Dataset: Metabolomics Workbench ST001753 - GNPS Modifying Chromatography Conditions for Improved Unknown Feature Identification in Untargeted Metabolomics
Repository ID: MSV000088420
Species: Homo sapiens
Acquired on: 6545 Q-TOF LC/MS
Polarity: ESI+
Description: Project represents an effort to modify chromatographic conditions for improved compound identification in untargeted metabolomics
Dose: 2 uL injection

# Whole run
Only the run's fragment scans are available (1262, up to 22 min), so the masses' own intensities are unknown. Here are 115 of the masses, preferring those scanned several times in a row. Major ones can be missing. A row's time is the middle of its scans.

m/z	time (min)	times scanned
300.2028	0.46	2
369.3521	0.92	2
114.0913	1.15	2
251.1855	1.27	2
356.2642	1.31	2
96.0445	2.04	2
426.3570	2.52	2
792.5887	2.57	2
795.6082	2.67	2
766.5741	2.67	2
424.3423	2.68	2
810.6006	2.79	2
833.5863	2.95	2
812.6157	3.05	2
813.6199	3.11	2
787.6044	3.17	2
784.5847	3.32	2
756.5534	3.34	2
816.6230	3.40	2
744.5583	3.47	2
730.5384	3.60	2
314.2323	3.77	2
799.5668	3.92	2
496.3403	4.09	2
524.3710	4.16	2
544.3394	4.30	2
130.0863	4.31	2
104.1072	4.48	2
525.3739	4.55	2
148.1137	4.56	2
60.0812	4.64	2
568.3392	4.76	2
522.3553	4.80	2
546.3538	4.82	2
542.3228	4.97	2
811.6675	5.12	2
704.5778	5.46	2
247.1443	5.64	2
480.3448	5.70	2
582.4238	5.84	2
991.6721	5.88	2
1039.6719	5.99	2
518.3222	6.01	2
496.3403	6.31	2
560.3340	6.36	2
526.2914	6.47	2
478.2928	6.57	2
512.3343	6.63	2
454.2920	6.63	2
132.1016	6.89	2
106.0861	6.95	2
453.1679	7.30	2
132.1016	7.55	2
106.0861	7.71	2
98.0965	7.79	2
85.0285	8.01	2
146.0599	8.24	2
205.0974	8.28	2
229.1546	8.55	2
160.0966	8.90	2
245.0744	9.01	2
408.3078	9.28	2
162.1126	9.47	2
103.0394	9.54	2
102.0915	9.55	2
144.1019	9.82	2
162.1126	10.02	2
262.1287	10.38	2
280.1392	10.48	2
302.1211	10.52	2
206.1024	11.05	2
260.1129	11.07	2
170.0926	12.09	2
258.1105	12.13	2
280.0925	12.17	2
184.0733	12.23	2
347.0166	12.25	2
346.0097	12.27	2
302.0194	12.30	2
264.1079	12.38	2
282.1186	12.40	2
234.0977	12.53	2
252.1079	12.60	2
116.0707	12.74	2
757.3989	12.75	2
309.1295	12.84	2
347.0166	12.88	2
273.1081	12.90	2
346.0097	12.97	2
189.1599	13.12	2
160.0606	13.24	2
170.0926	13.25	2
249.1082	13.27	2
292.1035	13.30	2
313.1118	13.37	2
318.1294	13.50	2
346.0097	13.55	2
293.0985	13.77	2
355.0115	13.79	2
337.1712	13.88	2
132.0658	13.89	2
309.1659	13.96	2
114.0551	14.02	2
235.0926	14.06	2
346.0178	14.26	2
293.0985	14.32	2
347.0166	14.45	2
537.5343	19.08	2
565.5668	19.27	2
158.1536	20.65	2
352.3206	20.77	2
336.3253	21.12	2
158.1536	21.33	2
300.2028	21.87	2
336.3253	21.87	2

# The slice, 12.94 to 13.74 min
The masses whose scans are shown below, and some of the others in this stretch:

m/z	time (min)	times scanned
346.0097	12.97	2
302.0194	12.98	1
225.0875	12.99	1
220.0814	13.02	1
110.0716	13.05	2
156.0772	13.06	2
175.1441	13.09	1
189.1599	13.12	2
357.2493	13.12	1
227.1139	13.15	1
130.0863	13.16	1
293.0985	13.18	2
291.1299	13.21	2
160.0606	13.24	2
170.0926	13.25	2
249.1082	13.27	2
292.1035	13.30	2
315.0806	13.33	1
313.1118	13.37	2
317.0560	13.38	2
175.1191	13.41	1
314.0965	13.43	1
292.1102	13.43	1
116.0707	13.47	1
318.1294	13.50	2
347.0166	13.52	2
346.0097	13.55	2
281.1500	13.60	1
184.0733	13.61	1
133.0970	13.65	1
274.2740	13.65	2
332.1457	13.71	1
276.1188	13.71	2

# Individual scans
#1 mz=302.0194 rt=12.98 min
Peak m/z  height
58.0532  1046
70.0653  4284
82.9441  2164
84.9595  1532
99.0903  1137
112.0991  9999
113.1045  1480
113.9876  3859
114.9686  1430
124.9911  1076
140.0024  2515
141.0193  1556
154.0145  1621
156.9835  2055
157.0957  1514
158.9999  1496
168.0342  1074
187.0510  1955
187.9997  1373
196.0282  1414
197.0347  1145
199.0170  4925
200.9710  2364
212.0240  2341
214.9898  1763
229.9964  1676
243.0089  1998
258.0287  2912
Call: Mass differences fit CO2 to 258.0287. By mass alone: 70.0653 C4H8N+. Often a marker: 70.0653 (proline immonium); isomers are possible. No confident formula. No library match.

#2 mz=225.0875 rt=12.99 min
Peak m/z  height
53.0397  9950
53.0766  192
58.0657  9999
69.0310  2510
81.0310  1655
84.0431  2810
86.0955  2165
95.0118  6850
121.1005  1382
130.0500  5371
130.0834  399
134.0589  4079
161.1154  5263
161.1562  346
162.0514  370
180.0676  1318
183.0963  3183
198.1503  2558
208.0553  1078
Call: By mass alone: 130.0500 C5H8NO3+, 121.1005 C9H13+, 58.0657 C3H8N+. No confident formula. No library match.

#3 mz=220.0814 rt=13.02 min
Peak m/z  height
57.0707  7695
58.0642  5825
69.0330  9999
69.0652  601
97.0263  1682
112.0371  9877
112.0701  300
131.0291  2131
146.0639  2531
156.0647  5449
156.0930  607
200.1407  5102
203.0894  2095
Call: Best ion formula, uncertain: C8H14NO6+. (p = 0.70).
Assigned peaks:
  57.0707 C4H9+
  58.0642 C3H8N+
  69.0330 C4H5O+
  156.0647 C7H10NO3+ loss of CH2O2 + H2O

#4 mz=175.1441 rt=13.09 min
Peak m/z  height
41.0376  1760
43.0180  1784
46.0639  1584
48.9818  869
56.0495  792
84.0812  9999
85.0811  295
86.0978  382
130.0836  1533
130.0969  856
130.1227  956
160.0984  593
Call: Likely N6,N6-Dimethyllysine, CN(C)CCCCC(N)C(=O)O (C8H18N2O2, [M+H]+). (p = 0.73). Class: Carboxylic acids and derivatives. This scan alone may not settle the call.
Chance of each structure for C8H18N2O2 [M+H]+:
  N6,N6-Dimethyllysine, CN(C)CCCCC(N)C(=O)O: 73%
  not listed: 27%
Assigned peaks:
  41.0376 C3H5+
  43.0180 C2H3O+
  56.0495 C3H6N+
  84.0812 C5H10N+ loss of C3H9NO2
  130.1227 C7H16NO+ loss of CH3NO

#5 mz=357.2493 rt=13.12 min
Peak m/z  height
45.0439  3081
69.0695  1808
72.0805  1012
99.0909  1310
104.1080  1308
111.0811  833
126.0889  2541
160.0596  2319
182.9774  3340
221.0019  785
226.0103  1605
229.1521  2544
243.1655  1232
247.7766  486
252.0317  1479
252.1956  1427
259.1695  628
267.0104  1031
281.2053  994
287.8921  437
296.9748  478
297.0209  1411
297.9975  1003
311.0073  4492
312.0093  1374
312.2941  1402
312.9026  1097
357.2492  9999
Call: By mass alone: 111.0811 C7H11O+, 99.0909 C5H11N2+, 72.0805 C4H10N+, 69.0695 C5H9+. No confident formula. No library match.

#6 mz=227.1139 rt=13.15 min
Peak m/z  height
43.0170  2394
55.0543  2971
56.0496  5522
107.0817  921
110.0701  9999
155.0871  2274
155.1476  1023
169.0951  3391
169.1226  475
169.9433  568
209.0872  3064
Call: Ion C9H15N4O3+, likely [M+H]+ of C9H14N4O3; structure open.

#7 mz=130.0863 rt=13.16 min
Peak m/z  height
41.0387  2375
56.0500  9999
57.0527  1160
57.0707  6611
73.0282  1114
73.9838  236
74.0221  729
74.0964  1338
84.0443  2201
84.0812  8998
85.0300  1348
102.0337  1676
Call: Ion formula C6H12NO2+; adduct and structure open. (p = 0.97). Class: Carboxylic acids and derivatives. This scan alone may not settle the call.
Assigned peaks:
  41.0387 C3H5+ loss of C3H7NO2
  56.0500 C3H6N+ loss of C3H6O2
  57.0707 C4H9+ loss of C2H3NO2
  73.0282 C3H5O2+ loss of C3H7N
  74.0964 C4H12N+ loss of C2O2
  84.0443 C4H6NO+ loss of C2H6O
  84.0812 C5H10N+ loss of CH2O2

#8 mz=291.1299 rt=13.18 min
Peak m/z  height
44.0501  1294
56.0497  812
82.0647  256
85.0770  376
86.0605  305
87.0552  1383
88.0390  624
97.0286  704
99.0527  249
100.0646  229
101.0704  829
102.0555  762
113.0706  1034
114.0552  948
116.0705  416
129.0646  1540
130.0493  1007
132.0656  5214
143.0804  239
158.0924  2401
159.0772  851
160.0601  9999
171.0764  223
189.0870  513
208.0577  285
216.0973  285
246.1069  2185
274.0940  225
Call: Tentatively NC(=O)CN(CCN(CC(=O)O)CC(=O)O)CC(N)=O or a related isomer (C10H18N4O6, [M+H]+). (p = 0.50). Class: Carboxylic acids and derivatives.
Chance of each structure for C10H18N4O6 [M+H]+:
  NC(=O)CN(CCN(CC(=O)O)CC(=O)O)CC(N)=O: 46%
  NC(=O)CN(CCN(CC(N)=O)CC(=O)O)CC(=O)O: 15%
  NC(=O)CN(CCN(CNC=O)CC(=O)O)COC=O: 4%
  not listed: 35%
Assigned peaks:
  44.0501 C2H6N+
  56.0497 C3H6N+
  87.0552 C3H7N2O+
  88.0390 C3H6NO2+
  97.0286 C5H5O2+
  101.0704 C4H9N2O+
  102.0555 C4H8NO2+
  113.0706 C5H9N2O+
  114.0552 C5H8NO2+
  116.0705 C5H10NO2+
  130.0493 C5H8NO3+
  132.0656 C5H10NO3+
  158.0924 C6H12N3O2+
  159.0772 C6H11N2O3+
  160.0601 C6H10NO4+
  189.0870 C7H13N2O4+

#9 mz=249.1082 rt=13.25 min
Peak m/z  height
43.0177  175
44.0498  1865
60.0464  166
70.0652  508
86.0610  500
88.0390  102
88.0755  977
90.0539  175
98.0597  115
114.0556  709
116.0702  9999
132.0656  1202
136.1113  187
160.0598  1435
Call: Tentatively 2-[2-[bis(carboxymethyl)amino]ethyl-methylamino]acetic acid, CN(CCN(CC(=O)O)CC(=O)O)CC(=O)O or a related isomer (C9H16N2O6, [M+H]+). (p = 0.51). Class: Carboxylic acids and derivatives.
Chance of each structure for C9H16N2O6 [M+H]+:
  2-[2-[bis(carboxymethyl)amino]ethyl-methylamino]acetic acid, CN(CCN(CC(=O)O)CC(=O)O)CC(=O)O: 36%
  CC(NCCN(CC(=O)O)CC(=O)O)C(=O)O (in silico): 6%
  not listed: 58%
Assigned peaks:
  44.0498 C2H6N+
  70.0652 C4H8N+
  86.0610 C4H8NO+
  88.0755 C4H10NO+
  114.0556 C5H8NO2+
  116.0702 C5H10NO2+
  132.0656 C5H10NO3+
  160.0598 C6H10NO4+ loss of C3H7NO2

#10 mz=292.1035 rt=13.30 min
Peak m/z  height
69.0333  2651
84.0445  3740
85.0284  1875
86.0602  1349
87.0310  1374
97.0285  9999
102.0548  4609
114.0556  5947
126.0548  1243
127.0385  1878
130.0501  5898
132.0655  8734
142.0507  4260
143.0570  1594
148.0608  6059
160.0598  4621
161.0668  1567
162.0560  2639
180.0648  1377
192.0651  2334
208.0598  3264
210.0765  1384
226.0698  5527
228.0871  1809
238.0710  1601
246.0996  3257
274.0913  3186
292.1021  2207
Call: Ion formula C11H18NO8+; adduct and structure open. (p = 1.00). Class: Carboxylic acids and derivatives.
Assigned peaks:
  69.0333 C4H5O+
  84.0445 C4H6NO+
  85.0284 C4H5O2+
  86.0602 C4H8NO+
  97.0285 C5H5O2+
  102.0548 C4H8NO2+
  114.0556 C5H8NO2+
  126.0548 C6H8NO2+
  127.0385 C6H7O3+
  130.0501 C5H8NO3+
  132.0655 C5H10NO3+
  142.0507 C6H8NO3+
  148.0608 C5H10NO4+
  160.0598 C6H10NO4+
  180.0648 C9H10NO3+
  192.0651 C10H10NO3+
  208.0598 C10H10NO4+
  210.0765 C10H12NO4+
  226.0698 C10H12NO5+
  228.0871 C10H14NO5+ loss of CH2O2 + H2O
  238.0710 C11H12NO5+ loss of 3 H2O
  274.0913 C11H16NO7+ loss of H2O
  292.1021 C11H18NO8+ (precursor)

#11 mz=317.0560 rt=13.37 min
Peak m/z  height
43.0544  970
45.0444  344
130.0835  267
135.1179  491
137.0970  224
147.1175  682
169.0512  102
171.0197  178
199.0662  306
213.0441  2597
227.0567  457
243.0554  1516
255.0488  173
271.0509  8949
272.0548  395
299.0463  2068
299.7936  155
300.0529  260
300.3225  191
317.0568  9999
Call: Mass differences fit H2O to 299.0463, CH2O2 to 271.0509, C2H2O3 to 243.0554. Tentative formulas, best first: C15H10FN2O5+ 0.68; C13H14N2NaO4S+ 0.15. If right, neutral C15H9FN2O5, [M+H]+. Under C15H10FN2O5+: fragment formulas: 299.0463 C15H8FN2O4+, 271.0509 C14H8FN2O3+, 243.0554 C13H8FN2O2+. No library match.

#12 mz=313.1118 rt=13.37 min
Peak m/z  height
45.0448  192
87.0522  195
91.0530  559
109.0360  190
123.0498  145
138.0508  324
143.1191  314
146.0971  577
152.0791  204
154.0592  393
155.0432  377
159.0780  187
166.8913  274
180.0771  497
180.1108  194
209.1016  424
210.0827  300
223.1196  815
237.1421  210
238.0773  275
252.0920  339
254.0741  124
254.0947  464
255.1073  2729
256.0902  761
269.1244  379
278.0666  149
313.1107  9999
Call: Ion C10H18N4NaO6+, likely [M+Na]+ of C10H18N4O6; structure open. (p = 0.76). Class: Carboxylic acids and derivatives.
Assigned peaks:
  152.0791 C5H11N3NaO+
  154.0592 C4H9N3NaO2+
  155.0432 C4H8N2NaO3+
  180.0771 C8H10N3O2+
  180.1108 C7H15N3NaO+
  254.0741 C8H13N3NaO5+ loss of C2H5NO
  256.0902 C8H15N3NaO5+ loss of C2H3NO
  313.1107 C10H18N4NaO6+ (precursor)

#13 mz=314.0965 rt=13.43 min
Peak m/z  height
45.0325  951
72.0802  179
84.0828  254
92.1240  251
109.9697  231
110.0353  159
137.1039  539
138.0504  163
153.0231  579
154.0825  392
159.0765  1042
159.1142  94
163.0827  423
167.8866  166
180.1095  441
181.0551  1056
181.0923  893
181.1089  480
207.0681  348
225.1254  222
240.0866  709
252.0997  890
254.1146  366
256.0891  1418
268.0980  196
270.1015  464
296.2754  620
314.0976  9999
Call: By mass alone: 159.0765 C6H11N2O3+, 72.0802 C4H10N+. No confident formula. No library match.

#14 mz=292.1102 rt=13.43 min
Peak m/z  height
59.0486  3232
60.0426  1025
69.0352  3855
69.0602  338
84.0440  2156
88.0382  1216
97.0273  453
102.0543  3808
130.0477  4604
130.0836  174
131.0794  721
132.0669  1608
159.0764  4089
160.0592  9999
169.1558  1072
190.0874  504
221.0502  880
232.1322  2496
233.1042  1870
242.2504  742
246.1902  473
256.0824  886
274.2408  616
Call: By mass alone: 102.0543 C4H8NO2+, 84.0440 C4H6NO+, 59.0486 C3H7O+. Often a marker: 84.0440 (glutamate or glutamine fragment); isomers are possible. No confident formula. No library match.

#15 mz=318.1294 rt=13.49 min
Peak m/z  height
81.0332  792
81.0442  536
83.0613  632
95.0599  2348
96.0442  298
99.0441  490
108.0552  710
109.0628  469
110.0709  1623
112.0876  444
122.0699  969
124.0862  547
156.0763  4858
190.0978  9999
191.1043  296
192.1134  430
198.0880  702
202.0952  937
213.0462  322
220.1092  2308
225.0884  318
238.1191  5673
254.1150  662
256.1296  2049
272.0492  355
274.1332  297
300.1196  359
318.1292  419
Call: Ion C12H20N3O7+, likely [M+H]+ of C12H19N3O7; structure open. (p = 0.97). Class: Carboxylic acids and derivatives.
Chance of each structure for C12H19N3O7 [M+H]+:
  <small>D</small>-Fructose-<small>L</small>-histidine, O=C(O)C(Cc1cnc[nH]1)NCC(=O)C(O)C(O)C(O)CO: 20%
  N-(1-Deoxy-1-fructosyl)histidine, O=C(O)C(Cc1c[nH]cn1)NCC1(O)OC(CO)C(O)C1O: 12%
  O=C(O)C(Cc1cnc[nH]1)NCC1(O)OCC(O)C(O)C1O: 5%
  not listed: 63%
Assigned peaks:
  81.0332 C5H5O+
  81.0442 C4H5N2+
  83.0613 C4H7N2+
  95.0599 C5H7N2+
  99.0441 C5H7O2+
  108.0552 C5H6N3+
  110.0709 C5H8N3+
  112.0876 C5H10N3+
  124.0862 C6H10N3+
  156.0763 C6H10N3O2+
  190.0978 C10H12N3O+
  192.1134 C10H14N3O+
  198.0880 C8H12N3O3+
  220.1092 C11H14N3O2+
  238.1191 C11H16N3O3+ loss of CH4O4
  256.1296 C11H18N3O4+ loss of CH2O3
  318.1292 C12H20N3O7+ (precursor)

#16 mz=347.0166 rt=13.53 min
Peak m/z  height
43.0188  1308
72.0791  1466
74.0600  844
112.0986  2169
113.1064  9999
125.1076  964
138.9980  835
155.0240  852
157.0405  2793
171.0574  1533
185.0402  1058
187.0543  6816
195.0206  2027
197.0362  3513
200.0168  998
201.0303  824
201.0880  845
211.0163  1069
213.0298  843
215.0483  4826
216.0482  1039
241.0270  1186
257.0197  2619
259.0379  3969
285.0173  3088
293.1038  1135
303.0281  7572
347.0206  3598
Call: Mass differences fit CO2 to 303.0281. By mass alone: 125.1076 C7H13N2+, 113.1064 C6H13N2+, 74.0600 C3H8NO+. No confident formula. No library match.

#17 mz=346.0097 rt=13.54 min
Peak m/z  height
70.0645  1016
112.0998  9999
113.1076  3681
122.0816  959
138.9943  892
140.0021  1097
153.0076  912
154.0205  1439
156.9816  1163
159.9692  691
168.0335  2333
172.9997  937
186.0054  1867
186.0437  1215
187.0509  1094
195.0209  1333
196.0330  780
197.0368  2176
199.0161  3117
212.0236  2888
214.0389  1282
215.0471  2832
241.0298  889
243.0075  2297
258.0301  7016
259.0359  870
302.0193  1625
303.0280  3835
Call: Mass differences fit CO2 to 302.0193. By mass alone: 122.0816 C4H12NO3+, 113.1076 C6H13N2+, 70.0645 C4H8N+. No confident formula. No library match.

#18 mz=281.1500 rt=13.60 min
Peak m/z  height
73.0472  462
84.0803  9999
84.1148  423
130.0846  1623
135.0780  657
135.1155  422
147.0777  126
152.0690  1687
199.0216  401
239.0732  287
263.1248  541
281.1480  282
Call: Best ion formula, uncertain: C14H21N2O4+. The call may need more than this one scan. (p = 0.61).
Chance of each structure for C14H20N2O4 [M+H]+:
  3-methyl-2-(2-pyridin-3-yloxypropanoylamino)pentanoic acid, CCC(C)C(NC(=O)C(C)Oc1cccnc1)C(=O)O: 11%
  not listed: 89%
Assigned peaks:
  84.0803 C5H10N+
  281.1480 C14H21N2O4+ (precursor)

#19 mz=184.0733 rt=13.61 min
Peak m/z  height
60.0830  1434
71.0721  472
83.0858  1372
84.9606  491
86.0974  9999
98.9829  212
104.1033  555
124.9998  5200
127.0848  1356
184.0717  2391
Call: Best ion formula, uncertain: C5H15NO4P+. The call may need more than this one scan. (p = 0.81).
Assigned peaks:
  86.0974 C5H12N+ loss of H3PO4
  124.9998 C2H6O4P+ loss of C3H9N
  184.0717 C5H15NO4P+ (precursor)

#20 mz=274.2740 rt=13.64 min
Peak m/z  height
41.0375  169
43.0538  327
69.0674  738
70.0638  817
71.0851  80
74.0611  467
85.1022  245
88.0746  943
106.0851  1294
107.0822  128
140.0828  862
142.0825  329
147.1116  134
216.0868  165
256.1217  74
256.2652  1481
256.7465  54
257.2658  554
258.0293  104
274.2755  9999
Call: Ion formula C16H36NO2+; adduct and structure open.

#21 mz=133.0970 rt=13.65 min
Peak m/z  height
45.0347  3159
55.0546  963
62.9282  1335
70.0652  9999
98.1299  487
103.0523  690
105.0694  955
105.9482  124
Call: Ion formula C5H13N2O2+; adduct and structure open. (p = 0.92). Class: Carboxylic acids and derivatives. This scan alone may not settle the call.
Chance of each structure for C5H12N2O2 [M+H]+:
  Ornithine, NCCCC(N)C(=O)O: 13%
  2-(2-aminoethylamino)propanoic acid, CC(NCCN)C(=O)O: 11%
  2-(1-aminoethylamino)propanoic acid, CC(N)NC(C)C(=O)O: 7%
  not listed: 69%
Assigned peaks:
  55.0546 C4H7+ loss of CH6N2O2
  70.0652 C4H8N+ loss of CH5NO2

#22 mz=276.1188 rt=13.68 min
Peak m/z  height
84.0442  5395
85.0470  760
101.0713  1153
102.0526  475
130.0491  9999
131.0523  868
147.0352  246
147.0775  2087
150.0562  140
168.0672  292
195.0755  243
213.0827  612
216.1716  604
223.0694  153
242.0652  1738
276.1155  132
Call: Best ion formula, uncertain: C10H18N3O6+. The call may need more than this one scan. (p = 0.54).
Assigned peaks:
  84.0442 C4H6NO+
  101.0713 C4H9N2O+
  130.0491 C5H8NO3+

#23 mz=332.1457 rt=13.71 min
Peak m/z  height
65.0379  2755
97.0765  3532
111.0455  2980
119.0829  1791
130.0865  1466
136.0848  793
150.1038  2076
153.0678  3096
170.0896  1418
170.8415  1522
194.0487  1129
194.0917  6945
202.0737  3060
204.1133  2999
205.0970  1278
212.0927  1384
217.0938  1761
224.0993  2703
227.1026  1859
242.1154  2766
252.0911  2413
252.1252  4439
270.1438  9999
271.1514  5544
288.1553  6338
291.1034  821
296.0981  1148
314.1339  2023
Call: Mass differences fit H2O to 314.1339, CO2 to 288.1553. By mass alone: 130.0865 C6H12NO2+, 97.0765 C5H9N2+, 65.0379 C5H5+. Tentative formulas, best first: C13H22N3O7+ 0.45. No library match.

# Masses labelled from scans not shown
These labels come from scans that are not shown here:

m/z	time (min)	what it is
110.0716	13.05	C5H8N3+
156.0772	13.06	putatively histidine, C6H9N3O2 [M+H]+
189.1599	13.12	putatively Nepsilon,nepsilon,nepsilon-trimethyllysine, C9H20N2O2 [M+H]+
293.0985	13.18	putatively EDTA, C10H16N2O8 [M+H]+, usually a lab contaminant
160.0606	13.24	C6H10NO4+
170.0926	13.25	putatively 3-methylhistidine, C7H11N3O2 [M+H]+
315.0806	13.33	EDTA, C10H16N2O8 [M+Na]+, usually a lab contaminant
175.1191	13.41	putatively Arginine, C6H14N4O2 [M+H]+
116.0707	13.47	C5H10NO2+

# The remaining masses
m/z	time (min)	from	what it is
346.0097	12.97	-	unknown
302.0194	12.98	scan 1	unknown
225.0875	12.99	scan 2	unknown
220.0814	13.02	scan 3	tentatively C8H14NO6+
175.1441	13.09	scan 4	likely N6,N6-Dimethyllysine, C8H18N2O2 [M+H]+
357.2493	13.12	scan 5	unknown
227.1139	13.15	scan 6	probably C9H14N4O3 [M+H]+
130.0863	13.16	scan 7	probably C6H12NO2+
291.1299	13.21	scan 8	tentatively NC(=O)CN(CCN(CC(=O)O)CC(=O)O)CC(N)=O or an isomer, C10H18N4O6 [M+H]+
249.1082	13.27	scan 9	tentatively 2-[2-[bis(carboxymethyl)amino]ethyl-methylamino]acetic acid or an isomer, C9H16N2O6 [M+H]+, usually a lab contaminant
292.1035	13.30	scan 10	C11H18NO8+
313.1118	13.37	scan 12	probably C10H18N4O6 [M+Na]+
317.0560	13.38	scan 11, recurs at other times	unknown (perhaps background, or a peak's tail)
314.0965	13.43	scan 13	unknown
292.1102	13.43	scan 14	unknown
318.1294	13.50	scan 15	probably C12H19N3O7 [M+H]+
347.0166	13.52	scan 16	unknown
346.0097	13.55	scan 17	unknown
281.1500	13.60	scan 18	tentatively C14H21N2O4+
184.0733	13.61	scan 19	tentatively C5H15NO4P+
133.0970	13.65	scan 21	probably C5H13N2O2+
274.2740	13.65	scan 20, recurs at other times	probably C16H36NO2+ (perhaps background, or a peak's tail)
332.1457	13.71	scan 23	unknown
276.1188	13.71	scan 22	tentatively C10H18N3O6+